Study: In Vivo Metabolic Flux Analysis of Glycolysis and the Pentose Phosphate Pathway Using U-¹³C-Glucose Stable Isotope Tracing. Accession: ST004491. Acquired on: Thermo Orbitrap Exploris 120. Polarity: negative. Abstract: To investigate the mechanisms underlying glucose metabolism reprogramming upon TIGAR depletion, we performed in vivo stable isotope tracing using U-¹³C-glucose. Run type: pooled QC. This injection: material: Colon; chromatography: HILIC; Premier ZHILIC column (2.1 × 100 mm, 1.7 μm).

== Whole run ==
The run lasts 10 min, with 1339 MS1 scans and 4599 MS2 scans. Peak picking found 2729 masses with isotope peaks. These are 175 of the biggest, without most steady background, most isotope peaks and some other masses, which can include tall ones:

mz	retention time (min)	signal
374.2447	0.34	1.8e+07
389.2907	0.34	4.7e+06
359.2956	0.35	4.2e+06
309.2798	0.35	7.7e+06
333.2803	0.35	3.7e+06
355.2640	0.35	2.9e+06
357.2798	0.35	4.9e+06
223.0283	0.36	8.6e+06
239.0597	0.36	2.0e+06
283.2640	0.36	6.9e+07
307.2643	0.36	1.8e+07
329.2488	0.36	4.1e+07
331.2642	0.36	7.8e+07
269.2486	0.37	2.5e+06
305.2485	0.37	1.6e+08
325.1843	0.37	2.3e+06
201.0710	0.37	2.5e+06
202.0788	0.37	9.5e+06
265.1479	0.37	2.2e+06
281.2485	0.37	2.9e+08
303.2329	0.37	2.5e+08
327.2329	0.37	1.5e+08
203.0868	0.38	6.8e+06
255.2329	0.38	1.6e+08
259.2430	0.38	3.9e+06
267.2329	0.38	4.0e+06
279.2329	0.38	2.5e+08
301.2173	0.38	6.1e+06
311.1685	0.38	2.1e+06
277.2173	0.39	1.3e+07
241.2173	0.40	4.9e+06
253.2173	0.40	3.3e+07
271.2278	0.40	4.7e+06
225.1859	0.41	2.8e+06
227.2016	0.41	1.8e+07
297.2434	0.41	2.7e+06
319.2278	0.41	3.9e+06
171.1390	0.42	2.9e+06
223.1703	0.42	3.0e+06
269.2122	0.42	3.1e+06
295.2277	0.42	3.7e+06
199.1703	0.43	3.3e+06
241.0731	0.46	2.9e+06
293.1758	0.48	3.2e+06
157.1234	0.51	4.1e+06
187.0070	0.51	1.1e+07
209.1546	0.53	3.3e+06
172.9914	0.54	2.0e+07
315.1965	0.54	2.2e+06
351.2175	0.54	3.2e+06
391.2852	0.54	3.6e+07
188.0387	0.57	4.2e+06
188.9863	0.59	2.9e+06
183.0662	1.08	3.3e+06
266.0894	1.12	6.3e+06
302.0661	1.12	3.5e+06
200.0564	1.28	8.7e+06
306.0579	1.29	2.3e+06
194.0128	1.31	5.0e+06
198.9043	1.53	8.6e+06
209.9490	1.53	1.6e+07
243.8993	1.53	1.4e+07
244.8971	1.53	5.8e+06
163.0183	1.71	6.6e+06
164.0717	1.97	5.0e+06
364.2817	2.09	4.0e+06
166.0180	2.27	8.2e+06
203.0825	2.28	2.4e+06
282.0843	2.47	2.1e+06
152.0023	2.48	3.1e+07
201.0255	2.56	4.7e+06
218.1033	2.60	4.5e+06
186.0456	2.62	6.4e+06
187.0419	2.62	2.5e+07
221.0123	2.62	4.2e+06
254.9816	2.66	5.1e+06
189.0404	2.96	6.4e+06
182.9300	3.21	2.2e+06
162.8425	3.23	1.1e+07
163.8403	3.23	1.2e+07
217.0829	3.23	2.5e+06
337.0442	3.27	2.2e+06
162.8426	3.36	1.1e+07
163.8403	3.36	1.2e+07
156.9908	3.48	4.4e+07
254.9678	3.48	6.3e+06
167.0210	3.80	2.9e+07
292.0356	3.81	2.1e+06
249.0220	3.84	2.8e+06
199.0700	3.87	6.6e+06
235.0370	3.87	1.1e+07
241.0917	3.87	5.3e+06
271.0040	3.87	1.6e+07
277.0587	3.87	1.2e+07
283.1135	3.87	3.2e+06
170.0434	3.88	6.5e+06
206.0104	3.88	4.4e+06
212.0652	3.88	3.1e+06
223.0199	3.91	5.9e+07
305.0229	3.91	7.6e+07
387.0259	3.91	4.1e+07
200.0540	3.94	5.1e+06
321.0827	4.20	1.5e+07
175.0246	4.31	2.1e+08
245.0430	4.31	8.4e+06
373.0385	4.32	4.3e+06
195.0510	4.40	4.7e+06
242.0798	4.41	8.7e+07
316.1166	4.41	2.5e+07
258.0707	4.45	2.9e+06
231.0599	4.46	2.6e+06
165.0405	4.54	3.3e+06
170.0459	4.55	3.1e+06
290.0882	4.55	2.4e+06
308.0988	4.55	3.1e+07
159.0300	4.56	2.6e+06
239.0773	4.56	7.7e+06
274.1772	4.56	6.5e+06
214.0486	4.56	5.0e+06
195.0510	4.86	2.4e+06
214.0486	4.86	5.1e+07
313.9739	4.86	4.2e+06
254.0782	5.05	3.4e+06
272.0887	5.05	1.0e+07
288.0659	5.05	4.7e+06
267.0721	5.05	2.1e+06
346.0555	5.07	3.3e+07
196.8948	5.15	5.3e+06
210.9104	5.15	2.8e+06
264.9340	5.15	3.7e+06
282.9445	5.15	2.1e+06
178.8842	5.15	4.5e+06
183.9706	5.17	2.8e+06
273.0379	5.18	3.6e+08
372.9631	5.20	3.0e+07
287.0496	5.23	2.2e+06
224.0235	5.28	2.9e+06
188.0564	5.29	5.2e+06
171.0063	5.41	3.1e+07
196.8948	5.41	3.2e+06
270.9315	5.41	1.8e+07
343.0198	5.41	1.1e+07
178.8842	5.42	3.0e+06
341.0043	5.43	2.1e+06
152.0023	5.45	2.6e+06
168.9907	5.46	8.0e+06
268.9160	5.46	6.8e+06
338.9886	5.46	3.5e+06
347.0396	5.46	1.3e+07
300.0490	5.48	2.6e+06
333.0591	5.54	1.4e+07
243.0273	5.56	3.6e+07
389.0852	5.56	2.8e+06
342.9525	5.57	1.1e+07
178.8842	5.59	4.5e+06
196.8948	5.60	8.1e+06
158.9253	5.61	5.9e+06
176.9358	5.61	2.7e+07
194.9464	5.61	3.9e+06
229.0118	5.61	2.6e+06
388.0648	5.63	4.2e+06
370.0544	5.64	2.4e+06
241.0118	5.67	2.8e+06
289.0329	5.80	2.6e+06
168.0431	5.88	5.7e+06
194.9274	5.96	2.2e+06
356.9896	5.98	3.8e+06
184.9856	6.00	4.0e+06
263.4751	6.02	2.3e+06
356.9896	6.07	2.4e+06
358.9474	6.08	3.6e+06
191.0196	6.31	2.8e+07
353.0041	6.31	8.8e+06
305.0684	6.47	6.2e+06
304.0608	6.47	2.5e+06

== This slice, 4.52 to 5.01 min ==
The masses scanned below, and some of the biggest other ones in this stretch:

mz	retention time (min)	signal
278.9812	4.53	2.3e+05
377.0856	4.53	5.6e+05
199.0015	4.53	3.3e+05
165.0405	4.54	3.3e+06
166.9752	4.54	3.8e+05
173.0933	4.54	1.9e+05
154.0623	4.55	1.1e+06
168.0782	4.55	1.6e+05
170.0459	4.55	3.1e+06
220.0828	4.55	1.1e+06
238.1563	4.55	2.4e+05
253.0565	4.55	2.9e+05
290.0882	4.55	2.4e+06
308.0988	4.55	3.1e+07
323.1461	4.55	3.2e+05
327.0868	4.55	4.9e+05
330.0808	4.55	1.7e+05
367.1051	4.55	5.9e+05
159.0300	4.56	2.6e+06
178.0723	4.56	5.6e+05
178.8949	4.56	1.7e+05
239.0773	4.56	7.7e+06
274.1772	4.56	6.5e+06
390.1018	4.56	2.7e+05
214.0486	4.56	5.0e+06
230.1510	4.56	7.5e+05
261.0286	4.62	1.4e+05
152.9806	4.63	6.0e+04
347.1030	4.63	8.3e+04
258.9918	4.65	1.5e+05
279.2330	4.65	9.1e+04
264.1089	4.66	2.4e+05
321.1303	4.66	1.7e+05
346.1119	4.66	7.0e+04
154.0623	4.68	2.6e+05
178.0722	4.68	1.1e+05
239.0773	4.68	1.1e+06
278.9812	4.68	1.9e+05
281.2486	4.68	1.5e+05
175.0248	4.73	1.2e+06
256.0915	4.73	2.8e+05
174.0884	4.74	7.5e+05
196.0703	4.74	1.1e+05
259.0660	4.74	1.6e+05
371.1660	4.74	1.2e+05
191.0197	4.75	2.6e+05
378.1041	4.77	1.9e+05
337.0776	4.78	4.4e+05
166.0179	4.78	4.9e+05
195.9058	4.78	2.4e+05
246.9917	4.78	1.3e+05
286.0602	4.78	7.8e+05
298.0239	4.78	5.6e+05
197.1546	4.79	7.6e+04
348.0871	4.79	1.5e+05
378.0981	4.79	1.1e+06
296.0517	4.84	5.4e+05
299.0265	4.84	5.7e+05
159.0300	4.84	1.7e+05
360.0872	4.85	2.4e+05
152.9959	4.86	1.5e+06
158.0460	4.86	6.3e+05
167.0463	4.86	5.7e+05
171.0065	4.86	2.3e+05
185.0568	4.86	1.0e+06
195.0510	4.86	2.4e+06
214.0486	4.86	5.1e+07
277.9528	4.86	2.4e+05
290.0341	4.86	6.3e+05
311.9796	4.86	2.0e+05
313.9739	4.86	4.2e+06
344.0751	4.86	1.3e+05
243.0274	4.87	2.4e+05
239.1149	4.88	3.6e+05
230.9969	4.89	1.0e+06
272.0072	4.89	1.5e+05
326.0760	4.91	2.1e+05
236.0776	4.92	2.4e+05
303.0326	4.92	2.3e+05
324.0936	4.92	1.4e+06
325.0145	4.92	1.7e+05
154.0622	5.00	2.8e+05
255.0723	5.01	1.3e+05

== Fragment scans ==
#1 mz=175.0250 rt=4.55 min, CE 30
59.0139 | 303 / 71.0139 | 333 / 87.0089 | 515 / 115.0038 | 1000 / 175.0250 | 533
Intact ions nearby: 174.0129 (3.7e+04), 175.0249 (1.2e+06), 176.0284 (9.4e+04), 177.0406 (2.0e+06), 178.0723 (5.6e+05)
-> Neutral formula C6H8O6 ([M-H]-); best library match Ascorbic acid, SMILES C(O)C(O)C1OC(=O)C(O)=C1O. The spectrum does not separate it from OCC(O)c1oc(O)c(O)c1O.
Annotated peaks:
- 175.0250 C6H7O6- precursor
- 115.0038 C4H3O4- (loss of C2H4O2)
- 87.0089 C3H3O3- (loss of C3H4O3)
- 71.0139 C3H3O2-
- 59.0139 C2H3O2-

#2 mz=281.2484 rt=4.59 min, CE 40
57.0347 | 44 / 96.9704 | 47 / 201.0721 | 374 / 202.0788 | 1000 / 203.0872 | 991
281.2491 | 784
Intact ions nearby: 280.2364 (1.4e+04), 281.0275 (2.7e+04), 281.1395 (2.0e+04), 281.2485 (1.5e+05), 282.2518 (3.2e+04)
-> The ion is C18H33O2-. Some main peaks are unassigned, so the spectrum may be mixed.

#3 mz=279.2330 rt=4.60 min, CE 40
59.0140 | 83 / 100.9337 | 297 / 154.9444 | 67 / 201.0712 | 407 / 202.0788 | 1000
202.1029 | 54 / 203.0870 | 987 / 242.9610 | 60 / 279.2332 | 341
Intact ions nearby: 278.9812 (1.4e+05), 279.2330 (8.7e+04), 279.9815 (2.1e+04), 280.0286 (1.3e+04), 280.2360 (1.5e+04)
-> Tentative composition C18H31O2-. Some main peaks are unassigned, so the spectrum may be mixed. The spectrum may be mixed.

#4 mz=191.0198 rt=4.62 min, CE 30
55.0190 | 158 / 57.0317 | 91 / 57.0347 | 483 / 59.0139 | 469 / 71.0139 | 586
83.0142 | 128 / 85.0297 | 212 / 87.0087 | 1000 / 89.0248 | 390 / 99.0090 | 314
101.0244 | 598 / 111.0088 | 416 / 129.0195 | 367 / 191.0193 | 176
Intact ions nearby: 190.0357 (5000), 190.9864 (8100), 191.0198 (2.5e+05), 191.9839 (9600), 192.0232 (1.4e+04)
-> Ion C6H7O7-, likely [M-H]- of C6H8O7; structure open. Estimated probability 0.94.
Possible structures for C6H8O7 [M-H]- (probability):
- O=C(O)C(=O)C(=O)C(O)C(O)CO, p=0.38
- other, p=0.62
Annotated peaks:
- 191.0193 C6H7O7- precursor
- 129.0195 C5H5O4- (loss of CH2O3)
- 111.0088 C5H3O3- (loss of CH4O4)
- 101.0244 C4H5O3- (loss of C2H2O4)
- 99.0090 C4H3O3- (loss of C2H4O4)
- 89.0248 C3H5O3-
- 87.0087 C3H3O3-
- 85.0297 C4H5O2-
- 83.0142 C4H3O2-
- 71.0139 C3H3O2-
- 59.0139 C2H3O2-
- 57.0347 C3H5O-
- 55.0190 C3H3O-

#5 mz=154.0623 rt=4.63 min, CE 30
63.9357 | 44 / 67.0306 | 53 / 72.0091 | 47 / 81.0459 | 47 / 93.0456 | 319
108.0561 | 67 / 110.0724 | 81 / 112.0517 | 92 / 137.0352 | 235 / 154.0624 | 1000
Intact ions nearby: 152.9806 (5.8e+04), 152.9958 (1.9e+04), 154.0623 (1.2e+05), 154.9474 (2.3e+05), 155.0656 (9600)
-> The ion is C6H8N3O2-. Estimated probability 1.00.
Annotated peaks:
- 154.0624 C6H8N3O2- precursor
- 137.0352 C6H5N2O2- (loss of NH3)
- 112.0517 C4H6N3O- (loss of C2H2O)
- 110.0724 C5H8N3- (loss of CO2)
- 108.0561 C5H6N3- (loss of CH2O2)
- 93.0456 C5H5N2- (loss of CH3NO2)
- 81.0459 C4H5N2- (loss of C2H3NO2)
- 72.0091 C2H2NO2- (loss of C4H6N2)
- 67.0306 C3H3N2- (loss of C3H5NO2)

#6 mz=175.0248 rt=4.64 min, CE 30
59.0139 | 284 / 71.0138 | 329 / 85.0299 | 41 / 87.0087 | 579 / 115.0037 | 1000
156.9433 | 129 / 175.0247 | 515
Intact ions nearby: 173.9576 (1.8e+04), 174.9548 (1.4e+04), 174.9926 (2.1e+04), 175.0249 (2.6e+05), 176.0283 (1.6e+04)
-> Ascorbic acid, C6H8O6, [M-H]-, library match (level 2). SMILES O=C1OC(C(O)CO)C(O)=C1O The isomer OCC(O)c1oc(O)c(O)c1O fits about as well.
Annotated peaks:
- 175.0247 C6H7O6- precursor
- 115.0037 C4H3O4- (loss of C2H4O2)
- 87.0087 C3H3O3- (loss of C3H4O3)
- 85.0299 C4H5O2- (loss of C2H2O4)
- 71.0138 C3H3O2-
- 59.0139 C2H3O2-

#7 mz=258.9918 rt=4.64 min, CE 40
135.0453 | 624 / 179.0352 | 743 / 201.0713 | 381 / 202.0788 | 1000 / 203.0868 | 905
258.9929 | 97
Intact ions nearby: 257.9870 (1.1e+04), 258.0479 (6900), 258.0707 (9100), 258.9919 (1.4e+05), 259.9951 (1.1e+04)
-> Tentative composition C9H7O7S-. Some main peaks are unassigned, so the spectrum may be mixed.

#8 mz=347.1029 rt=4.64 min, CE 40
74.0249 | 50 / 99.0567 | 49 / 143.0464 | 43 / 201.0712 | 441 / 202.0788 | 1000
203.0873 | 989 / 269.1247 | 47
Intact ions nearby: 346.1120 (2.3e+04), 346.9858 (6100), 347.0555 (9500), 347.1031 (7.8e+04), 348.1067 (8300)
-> Candidate ion formulas, none certain: C20H15N2O4- 0.21. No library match.

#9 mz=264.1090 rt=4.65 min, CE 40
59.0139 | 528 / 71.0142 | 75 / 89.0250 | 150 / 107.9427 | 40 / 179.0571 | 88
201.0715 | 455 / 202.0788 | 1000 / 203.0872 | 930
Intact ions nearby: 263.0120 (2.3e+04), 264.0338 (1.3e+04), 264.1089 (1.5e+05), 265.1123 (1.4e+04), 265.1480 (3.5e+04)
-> Fragments with one fitting formula: 89.0250 C3H5O3-, 71.0142 C3H3O2-, 59.0139 C2H3O2-. No formula scored well. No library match.

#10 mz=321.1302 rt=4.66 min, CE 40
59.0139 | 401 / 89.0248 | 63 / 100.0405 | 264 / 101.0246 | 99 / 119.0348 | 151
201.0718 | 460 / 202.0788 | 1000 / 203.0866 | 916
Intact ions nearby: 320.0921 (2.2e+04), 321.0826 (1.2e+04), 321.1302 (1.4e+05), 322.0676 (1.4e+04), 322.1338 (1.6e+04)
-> Fragments with one fitting formula: 119.0348 C4H7O4-, 101.0246 C4H5O3-, 100.0405 C4H6NO2-, 89.0248 C3H5O3-, 59.0139 C2H3O2-. No formula scored well. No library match.

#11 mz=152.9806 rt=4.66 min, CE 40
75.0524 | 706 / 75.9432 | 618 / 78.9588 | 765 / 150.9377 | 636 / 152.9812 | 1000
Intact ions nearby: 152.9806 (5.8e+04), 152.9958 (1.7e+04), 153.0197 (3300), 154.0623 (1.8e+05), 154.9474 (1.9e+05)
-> Reads as inorganic or metal-containing ion. Estimated probability 0.65.

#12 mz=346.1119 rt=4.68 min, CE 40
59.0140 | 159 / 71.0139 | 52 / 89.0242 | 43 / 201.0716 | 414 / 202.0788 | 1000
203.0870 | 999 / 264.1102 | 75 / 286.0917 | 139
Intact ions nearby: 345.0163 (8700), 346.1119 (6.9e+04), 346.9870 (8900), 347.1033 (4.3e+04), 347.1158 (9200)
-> Formula only (level 4): ion C18H20NO4S-; adduct uncertain.
Annotated peaks:
- 286.0917 C16H16NO2S- (loss of C2H4O2)
- 89.0242 C3H5O3-
- 71.0139 C3H3O2-
- 59.0140 C2H3O2-

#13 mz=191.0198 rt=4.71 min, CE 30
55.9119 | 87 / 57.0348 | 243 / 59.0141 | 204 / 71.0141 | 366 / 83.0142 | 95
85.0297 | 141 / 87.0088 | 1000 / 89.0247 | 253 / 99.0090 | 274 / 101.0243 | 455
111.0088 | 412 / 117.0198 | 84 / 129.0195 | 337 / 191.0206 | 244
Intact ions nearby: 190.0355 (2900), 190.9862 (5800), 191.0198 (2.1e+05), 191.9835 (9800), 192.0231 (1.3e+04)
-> Ion C6H7O7-, likely [M-H]- of C6H8O7; structure open. Estimated probability 0.97.
Possible structures for C6H8O7 [M-H]- (probability):
- O=C(O)C(=O)C(=O)C(O)C(O)CO, p=0.38
- other, p=0.62
Annotated peaks:
- 191.0206 C6H7O7- precursor
- 129.0195 C5H5O4- (loss of CH2O3)
- 117.0198 C4H5O4- (loss of C2H2O3)
- 111.0088 C5H3O3- (loss of CH4O4)
- 101.0243 C4H5O3- (loss of C2H2O4)
- 99.0090 C4H3O3- (loss of C2H4O4)
- 89.0247 C3H5O3-
- 87.0088 C3H3O3-
- 85.0297 C4H5O2-
- 83.0142 C4H3O2-
- 71.0141 C3H3O2-
- 59.0141 C2H3O2-
- 57.0348 C3H5O-

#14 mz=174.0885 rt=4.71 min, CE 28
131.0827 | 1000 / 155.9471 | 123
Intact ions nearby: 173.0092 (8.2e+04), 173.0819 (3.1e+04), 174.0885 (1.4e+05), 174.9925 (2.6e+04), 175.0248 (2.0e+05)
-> Ion C6H12N3O3-, likely [M-H]- of C6H13N3O3; structure open. Estimated probability 0.97.
Possible structures for C6H13N3O3 [M-H]- (probability):
- Citrulline, NC(=O)NCCCC(N)C(=O)O, p=0.16
- 5-amino-2-(carbamoylamino)pentanoic acid, NCCCC(NC(N)=O)C(=O)O, p=0.04
- other, p=0.80
Annotated peaks:
- 131.0827 C5H11N2O2- (loss of HNCO)

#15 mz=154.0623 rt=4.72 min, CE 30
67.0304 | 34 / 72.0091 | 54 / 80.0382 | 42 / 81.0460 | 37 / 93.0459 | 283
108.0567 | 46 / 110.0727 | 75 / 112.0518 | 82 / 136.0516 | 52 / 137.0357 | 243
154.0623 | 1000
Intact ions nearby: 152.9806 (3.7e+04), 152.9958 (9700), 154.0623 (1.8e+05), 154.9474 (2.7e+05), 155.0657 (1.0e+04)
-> [M-H]- of histidine (C6H9N3O2); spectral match. NC(Cc1c[nH]cn1)C(=O)O.
Annotated peaks:
- 154.0623 C6H8N3O2- precursor
- 137.0357 C6H5N2O2- (loss of NH3)
- 136.0516 C6H6N3O- (loss of H2O)
- 110.0727 C5H8N3- (loss of CO2)
- 108.0567 C5H6N3- (loss of CH2O2)
- 93.0459 C5H5N2- (loss of CH3NO2)
- 81.0460 C4H5N2- (*Cc1c[nH]cn1)
- 80.0382 C4H4N2-•
- 72.0091 C2H2NO2- (loss of C4H6N2)

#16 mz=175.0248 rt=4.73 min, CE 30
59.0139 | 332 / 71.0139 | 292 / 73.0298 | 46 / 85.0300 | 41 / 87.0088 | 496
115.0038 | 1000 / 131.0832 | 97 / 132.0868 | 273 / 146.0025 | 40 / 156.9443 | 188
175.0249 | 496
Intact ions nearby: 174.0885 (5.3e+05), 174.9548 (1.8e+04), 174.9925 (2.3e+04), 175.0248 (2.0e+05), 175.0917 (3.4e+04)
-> [M-H]-, C6H8O6, O=C1OC(C(O)CO)C(O)=C1O, Ascorbic acid [level 2] Could also be OCC(O)c1oc(O)c(O)c1O.
Annotated peaks:
- 175.0249 C6H7O6- precursor
- 115.0038 C4H3O4- (loss of C2H4O2)
- 87.0088 C3H3O3- (loss of C3H4O3)
- 85.0300 C4H5O2- (loss of C2H2O4)
- 73.0298 C3H5O2-
- 71.0139 C3H3O2-
- 59.0139 C2H3O2-

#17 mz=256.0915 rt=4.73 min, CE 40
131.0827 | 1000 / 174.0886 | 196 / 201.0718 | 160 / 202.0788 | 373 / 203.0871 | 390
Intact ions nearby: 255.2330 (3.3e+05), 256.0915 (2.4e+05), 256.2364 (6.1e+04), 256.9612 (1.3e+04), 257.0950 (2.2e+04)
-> Comes out with scan 14, and the two masses fit one molecule, C6H13N3O3, as [M-H]- there and [M-H+CH3COONa]- here. From this scan alone: Fragments with one fitting formula: 174.0886 C6H12N3O3-, 131.0827 C5H11N2O2-. No formula scored well. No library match.

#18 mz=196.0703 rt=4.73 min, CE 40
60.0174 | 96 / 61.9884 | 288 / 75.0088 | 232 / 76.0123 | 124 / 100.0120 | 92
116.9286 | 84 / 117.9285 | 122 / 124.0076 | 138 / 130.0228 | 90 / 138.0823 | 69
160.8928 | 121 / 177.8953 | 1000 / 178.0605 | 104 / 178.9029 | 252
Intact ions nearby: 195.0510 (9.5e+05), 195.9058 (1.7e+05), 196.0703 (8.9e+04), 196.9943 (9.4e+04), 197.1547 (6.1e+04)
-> Appears at about the same time as scan 14, and together they fit one molecule, C6H13N3O3, as [M-H]- there and [M+Na-2H]- here. The ion is then C6H11N3NaO3-.

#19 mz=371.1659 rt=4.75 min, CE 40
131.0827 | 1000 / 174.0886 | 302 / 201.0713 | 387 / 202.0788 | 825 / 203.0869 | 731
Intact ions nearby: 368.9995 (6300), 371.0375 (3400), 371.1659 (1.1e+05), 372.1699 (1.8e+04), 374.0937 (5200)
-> Appears at about the same time as scan 14, and the two masses fit one molecule, C6H13N3O3, as [M-H]- there and [2M+Na-2H]- here. Going by this scan only: Fragments with one fitting formula: 174.0886 C6H12N3O3-, 131.0827 C5H11N2O2-. No formula scored well. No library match.

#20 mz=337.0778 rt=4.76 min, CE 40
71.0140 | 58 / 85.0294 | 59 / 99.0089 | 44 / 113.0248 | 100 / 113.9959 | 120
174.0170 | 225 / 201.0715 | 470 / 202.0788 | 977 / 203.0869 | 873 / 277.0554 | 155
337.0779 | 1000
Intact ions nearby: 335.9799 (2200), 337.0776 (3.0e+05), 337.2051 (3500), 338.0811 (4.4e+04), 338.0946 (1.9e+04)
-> Tentative composition C12H17O11-. Some main peaks are unassigned, so the spectrum may be mixed.

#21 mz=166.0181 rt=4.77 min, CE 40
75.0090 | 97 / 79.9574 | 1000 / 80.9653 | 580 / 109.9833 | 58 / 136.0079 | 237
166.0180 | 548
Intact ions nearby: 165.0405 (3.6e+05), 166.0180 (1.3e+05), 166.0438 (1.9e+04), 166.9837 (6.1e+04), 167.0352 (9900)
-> The ion is C4H8NO4S-. Estimated probability 1.00. Likely class: Organic sulfonic acids and derivatives.
Annotated peaks:
- 166.0180 C4H8NO4S- precursor
- 136.0079 C3H6NO3S- (loss of CH2O)
- 80.9653 HO3S- (loss of C4H7NO)
- 75.0090 C2H3O3- (loss of C2H5NOS)

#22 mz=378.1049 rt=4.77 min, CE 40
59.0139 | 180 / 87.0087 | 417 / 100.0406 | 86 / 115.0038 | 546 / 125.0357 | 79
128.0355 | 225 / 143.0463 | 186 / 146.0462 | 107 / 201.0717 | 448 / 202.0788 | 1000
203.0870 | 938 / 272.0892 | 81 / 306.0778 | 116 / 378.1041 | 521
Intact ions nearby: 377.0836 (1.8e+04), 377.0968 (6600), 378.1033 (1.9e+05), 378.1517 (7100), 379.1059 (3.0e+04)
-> Fragments with one fitting formula: 146.0462 C5H8NO4-, 143.0463 C5H7N2O3-, 128.0355 C5H6NO3-, 125.0357 C5H5N2O2-, 115.0038 C4H3O4-, 100.0406 C4H6NO2-, 87.0087 C3H3O3-, 59.0139 C2H3O2-. No formula scored well. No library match.

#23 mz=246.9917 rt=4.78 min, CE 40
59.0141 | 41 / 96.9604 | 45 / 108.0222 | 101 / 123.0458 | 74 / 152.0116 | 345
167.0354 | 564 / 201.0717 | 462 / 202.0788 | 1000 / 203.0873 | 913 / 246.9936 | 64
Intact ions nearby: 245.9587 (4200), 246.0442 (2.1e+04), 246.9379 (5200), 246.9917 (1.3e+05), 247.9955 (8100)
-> Ion C8H7O7S-, likely [M-H]- of C8H8O7S; structure open. Some main peaks are unassigned, so the spectrum may be mixed.

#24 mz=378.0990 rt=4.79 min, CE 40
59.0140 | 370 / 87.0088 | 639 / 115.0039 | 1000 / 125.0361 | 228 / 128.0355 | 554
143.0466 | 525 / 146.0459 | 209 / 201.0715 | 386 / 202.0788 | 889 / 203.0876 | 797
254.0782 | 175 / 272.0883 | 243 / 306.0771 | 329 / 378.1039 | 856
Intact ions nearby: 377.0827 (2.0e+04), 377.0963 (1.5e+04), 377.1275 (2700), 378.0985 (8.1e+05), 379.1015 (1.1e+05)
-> Fragments with one fitting formula: 146.0459 C5H8NO4-, 143.0466 C5H7N2O3-, 128.0355 C5H6NO3-, 125.0361 C5H5N2O2-, 115.0039 C4H3O4-, 87.0088 C3H3O3-, 59.0140 C2H3O2-. Candidate ion formulas, none certain: C13H22N3O6P2- 0.28. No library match.

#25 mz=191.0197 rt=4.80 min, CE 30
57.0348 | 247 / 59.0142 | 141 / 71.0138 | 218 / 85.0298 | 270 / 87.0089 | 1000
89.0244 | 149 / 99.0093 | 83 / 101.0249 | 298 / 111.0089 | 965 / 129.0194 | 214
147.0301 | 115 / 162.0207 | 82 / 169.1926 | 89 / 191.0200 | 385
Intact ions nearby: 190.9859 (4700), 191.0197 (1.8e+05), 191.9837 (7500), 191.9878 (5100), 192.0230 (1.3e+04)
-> Ion C6H7O7-, likely [M-H]- of C6H8O7; structure open. Estimated probability 0.96.
Possible structures for C6H8O7 [M-H]- (probability):
- Citric acid, O=C(O)CC(O)(CC(=O)O)C(=O)O, p=0.43
- Isocitric acid, O=C(O)CC(C(=O)O)C(O)C(=O)O, p=0.08
- 2,3,4,5-tetrahydroxy-6-oxohex-2-enoic acid, O=CC(O)C(O)C(O)=C(O)C(=O)O, p=0.07
- other, p=0.42
Annotated peaks:
- 191.0200 C6H7O7- precursor
- 147.0301 C5H7O5- (loss of CO2)
- 129.0194 C5H5O4- (loss of CH2O3)
- 111.0089 C5H3O3- (loss of CH4O4)
- 101.0249 C4H5O3- (loss of C2H2O4)
- 99.0093 C4H3O3- (loss of C2H4O4)
- 89.0244 C3H5O3-
- 87.0089 C3H3O3-
- 85.0298 C4H5O2-
- 71.0138 C3H3O2-
- 59.0142 C2H3O2-
- 57.0348 C3H5O-

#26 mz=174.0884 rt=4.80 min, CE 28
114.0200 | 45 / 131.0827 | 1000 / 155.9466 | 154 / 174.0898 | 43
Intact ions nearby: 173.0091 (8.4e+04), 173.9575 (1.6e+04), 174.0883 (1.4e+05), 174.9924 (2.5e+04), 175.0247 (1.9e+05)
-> Ion C6H12N3O3-, likely [M-H]- of C6H13N3O3; structure open. Estimated probability 0.97.
Possible structures for C6H13N3O3 [M-H]- (probability):
- Citrulline, NC(=O)NCCCC(N)C(=O)O, p=0.16
- 5-amino-2-(carbamoylamino)pentanoic acid, NCCCC(NC(N)=O)C(=O)O, p=0.04
- other, p=0.80
Annotated peaks:
- 174.0898 C6H12N3O3- precursor
- 131.0827 C5H11N2O2- (loss of HNCO)
- 114.0200 C4H4NO3- (loss of C2H8N2)

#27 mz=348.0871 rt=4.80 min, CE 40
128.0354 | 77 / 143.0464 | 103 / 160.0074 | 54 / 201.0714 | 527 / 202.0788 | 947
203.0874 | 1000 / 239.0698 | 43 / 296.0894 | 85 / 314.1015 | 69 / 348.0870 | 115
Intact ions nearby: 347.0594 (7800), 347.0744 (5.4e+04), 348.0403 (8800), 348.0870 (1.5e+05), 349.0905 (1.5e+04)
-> Fragments with one fitting formula: 143.0464 C5H7N2O3-, 128.0354 C5H6NO3-. No formula scored well. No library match.

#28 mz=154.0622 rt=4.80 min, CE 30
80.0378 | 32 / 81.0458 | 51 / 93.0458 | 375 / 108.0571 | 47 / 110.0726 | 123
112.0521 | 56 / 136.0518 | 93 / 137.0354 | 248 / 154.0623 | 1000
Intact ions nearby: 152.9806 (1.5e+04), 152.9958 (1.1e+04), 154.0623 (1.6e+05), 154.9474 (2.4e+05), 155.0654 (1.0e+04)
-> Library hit: histidine; C6H9N3O2; [M-H]-; NC(Cc1c[nH]cn1)C(=O)O.
Annotated peaks:
- 154.0623 C6H8N3O2- precursor
- 137.0354 C6H5N2O2- (loss of NH3)
- 136.0518 C6H6N3O- (loss of H2O)
- 110.0726 C5H8N3- (loss of CO2)
- 108.0571 C5H6N3- (loss of CH2O2)
- 93.0458 C5H5N2- (loss of CH3NO2)
- 81.0458 C4H5N2- (*Cc1c[nH]cn1)

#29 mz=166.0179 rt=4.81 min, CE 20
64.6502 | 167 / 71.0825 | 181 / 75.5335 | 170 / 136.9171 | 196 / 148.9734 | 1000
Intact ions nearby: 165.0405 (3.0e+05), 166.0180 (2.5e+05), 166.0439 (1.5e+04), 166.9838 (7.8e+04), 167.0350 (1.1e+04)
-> Tentative composition C4H8NO4S-. Some main peaks are unassigned, so the spectrum may be mixed.

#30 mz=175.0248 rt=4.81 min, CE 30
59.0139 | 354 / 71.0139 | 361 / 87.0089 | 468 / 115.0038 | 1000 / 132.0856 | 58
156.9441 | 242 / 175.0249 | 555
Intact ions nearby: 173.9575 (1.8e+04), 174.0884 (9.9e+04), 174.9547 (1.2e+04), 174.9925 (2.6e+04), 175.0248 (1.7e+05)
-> The ion is C6H7O6-. Estimated probability 1.00. Likely class: Dihydrofurans.
Annotated peaks:
- 175.0249 C6H7O6- precursor
- 115.0038 C4H3O4- (loss of C2H4O2)
- 87.0089 C3H3O3- (loss of C3H4O3)
- 71.0139 C3H3O2-
- 59.0139 C2H3O2-

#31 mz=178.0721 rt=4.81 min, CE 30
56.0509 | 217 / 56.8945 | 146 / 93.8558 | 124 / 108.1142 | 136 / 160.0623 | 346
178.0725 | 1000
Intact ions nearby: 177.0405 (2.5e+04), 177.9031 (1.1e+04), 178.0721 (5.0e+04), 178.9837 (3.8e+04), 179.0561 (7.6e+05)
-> The ion is C6H12NO5-. Estimated probability 0.95.
Annotated peaks:
- 178.0725 C6H12NO5- precursor
- 160.0623 C6H10NO4- (loss of H2O)
- 56.0509 C3H6N-

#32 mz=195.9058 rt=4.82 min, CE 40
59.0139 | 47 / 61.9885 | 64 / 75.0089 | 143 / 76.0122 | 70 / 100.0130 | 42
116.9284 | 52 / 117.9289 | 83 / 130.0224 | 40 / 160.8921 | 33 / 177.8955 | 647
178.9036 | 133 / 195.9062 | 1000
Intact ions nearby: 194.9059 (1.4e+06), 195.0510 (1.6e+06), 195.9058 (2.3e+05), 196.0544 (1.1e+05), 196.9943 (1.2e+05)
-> Reads as inorganic or metal-containing ion. Estimated probability 0.80.

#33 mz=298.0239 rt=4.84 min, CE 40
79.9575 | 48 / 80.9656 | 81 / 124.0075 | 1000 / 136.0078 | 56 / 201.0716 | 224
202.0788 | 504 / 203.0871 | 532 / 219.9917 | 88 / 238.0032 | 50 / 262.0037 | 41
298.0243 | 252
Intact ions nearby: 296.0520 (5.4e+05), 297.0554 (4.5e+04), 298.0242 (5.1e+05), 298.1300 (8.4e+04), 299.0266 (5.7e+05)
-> Reads as calcium adduct ion (CaC10H12NO7-). Estimated probability 0.59.

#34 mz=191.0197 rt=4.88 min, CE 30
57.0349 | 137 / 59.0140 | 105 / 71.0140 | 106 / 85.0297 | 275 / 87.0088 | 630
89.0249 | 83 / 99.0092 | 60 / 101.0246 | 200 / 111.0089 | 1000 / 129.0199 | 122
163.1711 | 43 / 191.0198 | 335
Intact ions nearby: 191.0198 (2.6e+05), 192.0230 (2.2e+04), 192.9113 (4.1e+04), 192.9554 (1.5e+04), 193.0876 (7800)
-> Ion C6H7O7-, likely [M-H]- of C6H8O7; structure open. Estimated probability 0.97.
Possible structures for C6H8O7 [M-H]- (probability):
- Citric acid, O=C(O)CC(O)(CC(=O)O)C(=O)O, p=0.43
- Isocitric acid, O=C(O)CC(C(=O)O)C(O)C(=O)O, p=0.08
- 2,3,4,5-tetrahydroxy-6-oxohex-2-enoic acid, O=CC(O)C(O)C(O)=C(O)C(=O)O, p=0.07
- other, p=0.42
Annotated peaks:
- 191.0198 C6H7O7- precursor
- 129.0199 C5H5O4- (loss of CH2O3)
- 111.0089 C5H3O3- (loss of CH4O4)
- 101.0246 C4H5O3- (loss of C2H2O4)
- 99.0092 C4H3O3- (loss of C2H4O4)
- 89.0249 C3H5O3-
- 87.0088 C3H3O3-
- 85.0297 C4H5O2-
- 71.0140 C3H3O2-
- 59.0140 C2H3O2-
- 57.0349 C3H5O-

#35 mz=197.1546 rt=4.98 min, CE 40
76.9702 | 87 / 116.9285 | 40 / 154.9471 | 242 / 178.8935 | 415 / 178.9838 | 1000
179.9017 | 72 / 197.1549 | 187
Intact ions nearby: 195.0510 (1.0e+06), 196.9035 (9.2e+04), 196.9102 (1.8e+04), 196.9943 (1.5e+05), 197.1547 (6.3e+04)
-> Tentative composition C12H21O2-. Some main peaks are unassigned, so the spectrum may be mixed. The spectrum may be mixed.

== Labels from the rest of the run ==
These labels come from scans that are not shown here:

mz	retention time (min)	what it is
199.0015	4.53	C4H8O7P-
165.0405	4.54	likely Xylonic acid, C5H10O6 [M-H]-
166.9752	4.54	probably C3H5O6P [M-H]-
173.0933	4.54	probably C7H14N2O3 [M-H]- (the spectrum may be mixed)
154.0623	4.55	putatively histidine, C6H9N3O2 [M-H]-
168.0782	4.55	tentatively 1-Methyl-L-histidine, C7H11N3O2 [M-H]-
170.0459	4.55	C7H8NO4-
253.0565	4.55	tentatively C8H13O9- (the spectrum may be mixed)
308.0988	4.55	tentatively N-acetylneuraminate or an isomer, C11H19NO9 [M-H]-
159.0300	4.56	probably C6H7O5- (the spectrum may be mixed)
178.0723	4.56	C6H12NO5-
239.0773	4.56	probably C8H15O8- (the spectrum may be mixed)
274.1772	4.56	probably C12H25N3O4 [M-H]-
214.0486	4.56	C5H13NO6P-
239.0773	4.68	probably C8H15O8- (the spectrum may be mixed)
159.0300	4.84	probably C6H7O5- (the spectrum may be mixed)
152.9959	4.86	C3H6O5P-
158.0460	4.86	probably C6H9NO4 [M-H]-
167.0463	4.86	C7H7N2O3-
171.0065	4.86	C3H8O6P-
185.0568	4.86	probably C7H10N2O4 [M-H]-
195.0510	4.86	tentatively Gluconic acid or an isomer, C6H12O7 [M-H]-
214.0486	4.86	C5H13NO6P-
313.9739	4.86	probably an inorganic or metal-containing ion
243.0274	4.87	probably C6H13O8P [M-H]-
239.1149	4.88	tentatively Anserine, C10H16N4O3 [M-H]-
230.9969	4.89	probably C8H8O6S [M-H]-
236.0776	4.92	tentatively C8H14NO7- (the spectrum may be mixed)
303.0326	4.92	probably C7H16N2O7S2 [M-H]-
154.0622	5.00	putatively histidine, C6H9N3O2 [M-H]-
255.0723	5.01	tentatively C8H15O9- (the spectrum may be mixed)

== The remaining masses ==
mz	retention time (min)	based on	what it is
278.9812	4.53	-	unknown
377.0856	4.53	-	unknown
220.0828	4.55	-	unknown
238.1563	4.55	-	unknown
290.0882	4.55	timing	probably [M-H-H2O]- of the molecule that gives 308.0988 (tentatively N-acetylneuraminate or an isomer)
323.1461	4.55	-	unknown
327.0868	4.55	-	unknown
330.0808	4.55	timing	probably [M+Na-2H]- of the molecule that gives 308.0988 (tentatively N-acetylneuraminate or an isomer)
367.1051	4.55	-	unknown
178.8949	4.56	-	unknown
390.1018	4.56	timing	probably [M-H+CH3COONa]- of the molecule that gives 308.0988 (tentatively N-acetylneuraminate or an isomer)
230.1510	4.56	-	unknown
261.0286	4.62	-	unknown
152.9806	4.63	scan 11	probably an inorganic or metal-containing ion
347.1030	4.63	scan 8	unknown
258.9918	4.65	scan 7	tentatively C9H7O7S- (the spectrum may be mixed)
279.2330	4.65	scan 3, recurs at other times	tentatively C18H31O2- (the spectrum may be mixed) (perhaps background, or a peak's tail)
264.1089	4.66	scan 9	unknown
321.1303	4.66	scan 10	unknown
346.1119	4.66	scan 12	C18H20NO4S-
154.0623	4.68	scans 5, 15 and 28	putatively histidine, C6H9N3O2 [M-H]-
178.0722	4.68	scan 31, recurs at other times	C6H12NO5- (perhaps background, or a peak's tail)
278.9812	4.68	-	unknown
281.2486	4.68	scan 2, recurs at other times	probably C18H33O2- (the spectrum may be mixed) (perhaps background, or a peak's tail)
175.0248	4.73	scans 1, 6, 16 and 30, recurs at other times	putatively Ascorbic acid or an isomer, C6H8O6 [M-H]- (perhaps background, or a peak's tail)
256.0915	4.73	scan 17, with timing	probably [M-H+CH3COONa]- of the molecule that gives 174.0884 (C6H13N3O3)
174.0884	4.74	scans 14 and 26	probably C6H13N3O3 [M-H]-
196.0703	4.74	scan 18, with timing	probably [M+Na-2H]- of the molecule that gives 174.0884 (C6H13N3O3)
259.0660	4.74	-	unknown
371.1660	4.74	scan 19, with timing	probably [2M+Na-2H]- of the molecule that gives 174.0884 (C6H13N3O3)
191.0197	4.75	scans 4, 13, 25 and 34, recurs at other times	probably C6H8O7 [M-H]- (perhaps background, or a peak's tail)
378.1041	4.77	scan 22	unknown
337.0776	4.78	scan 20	tentatively C12H17O11- (the spectrum may be mixed)
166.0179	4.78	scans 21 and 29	C4H8NO4S-
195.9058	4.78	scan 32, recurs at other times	probably an inorganic or metal-containing ion (perhaps background, or a peak's tail)
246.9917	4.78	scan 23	probably C8H8O7S [M-H]- (the spectrum may be mixed)
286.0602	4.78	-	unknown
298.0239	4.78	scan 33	probably a calcium adduct ion
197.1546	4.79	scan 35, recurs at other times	tentatively C12H21O2- (the spectrum may be mixed) (perhaps background, or a peak's tail)
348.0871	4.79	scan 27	unknown
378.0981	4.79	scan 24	unknown
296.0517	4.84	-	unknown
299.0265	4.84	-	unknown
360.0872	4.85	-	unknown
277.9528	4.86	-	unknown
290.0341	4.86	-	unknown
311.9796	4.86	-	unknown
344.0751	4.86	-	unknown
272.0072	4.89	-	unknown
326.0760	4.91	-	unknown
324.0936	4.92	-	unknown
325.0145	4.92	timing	probably [M+Na-2H]- of the molecule that gives 303.0326 (C7H16N2O7S2)

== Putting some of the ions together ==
- At 4.55 min, 4 masses probably come from one molecule, tentatively N-acetylneuraminate or an isomer (C11H19NO9): 308.0988 [M-H]-, 330.0808 [M+Na-2H]-, 390.1018 [M-H+CH3COONa]- and 290.0882 [M-H-H2O]-.
- At 4.74 min, 4 masses probably come from one molecule, C6H13N3O3: 174.0884 [M-H]-, 196.0703 [M+Na-2H]-, 256.0915 [M-H+CH3COONa]- and 371.1660 [2M+Na-2H]-.
- At 4.92 min, 2 masses probably come from one molecule, C7H16N2O7S2: 303.0326 [M-H]- and 325.0145 [M+Na-2H]-.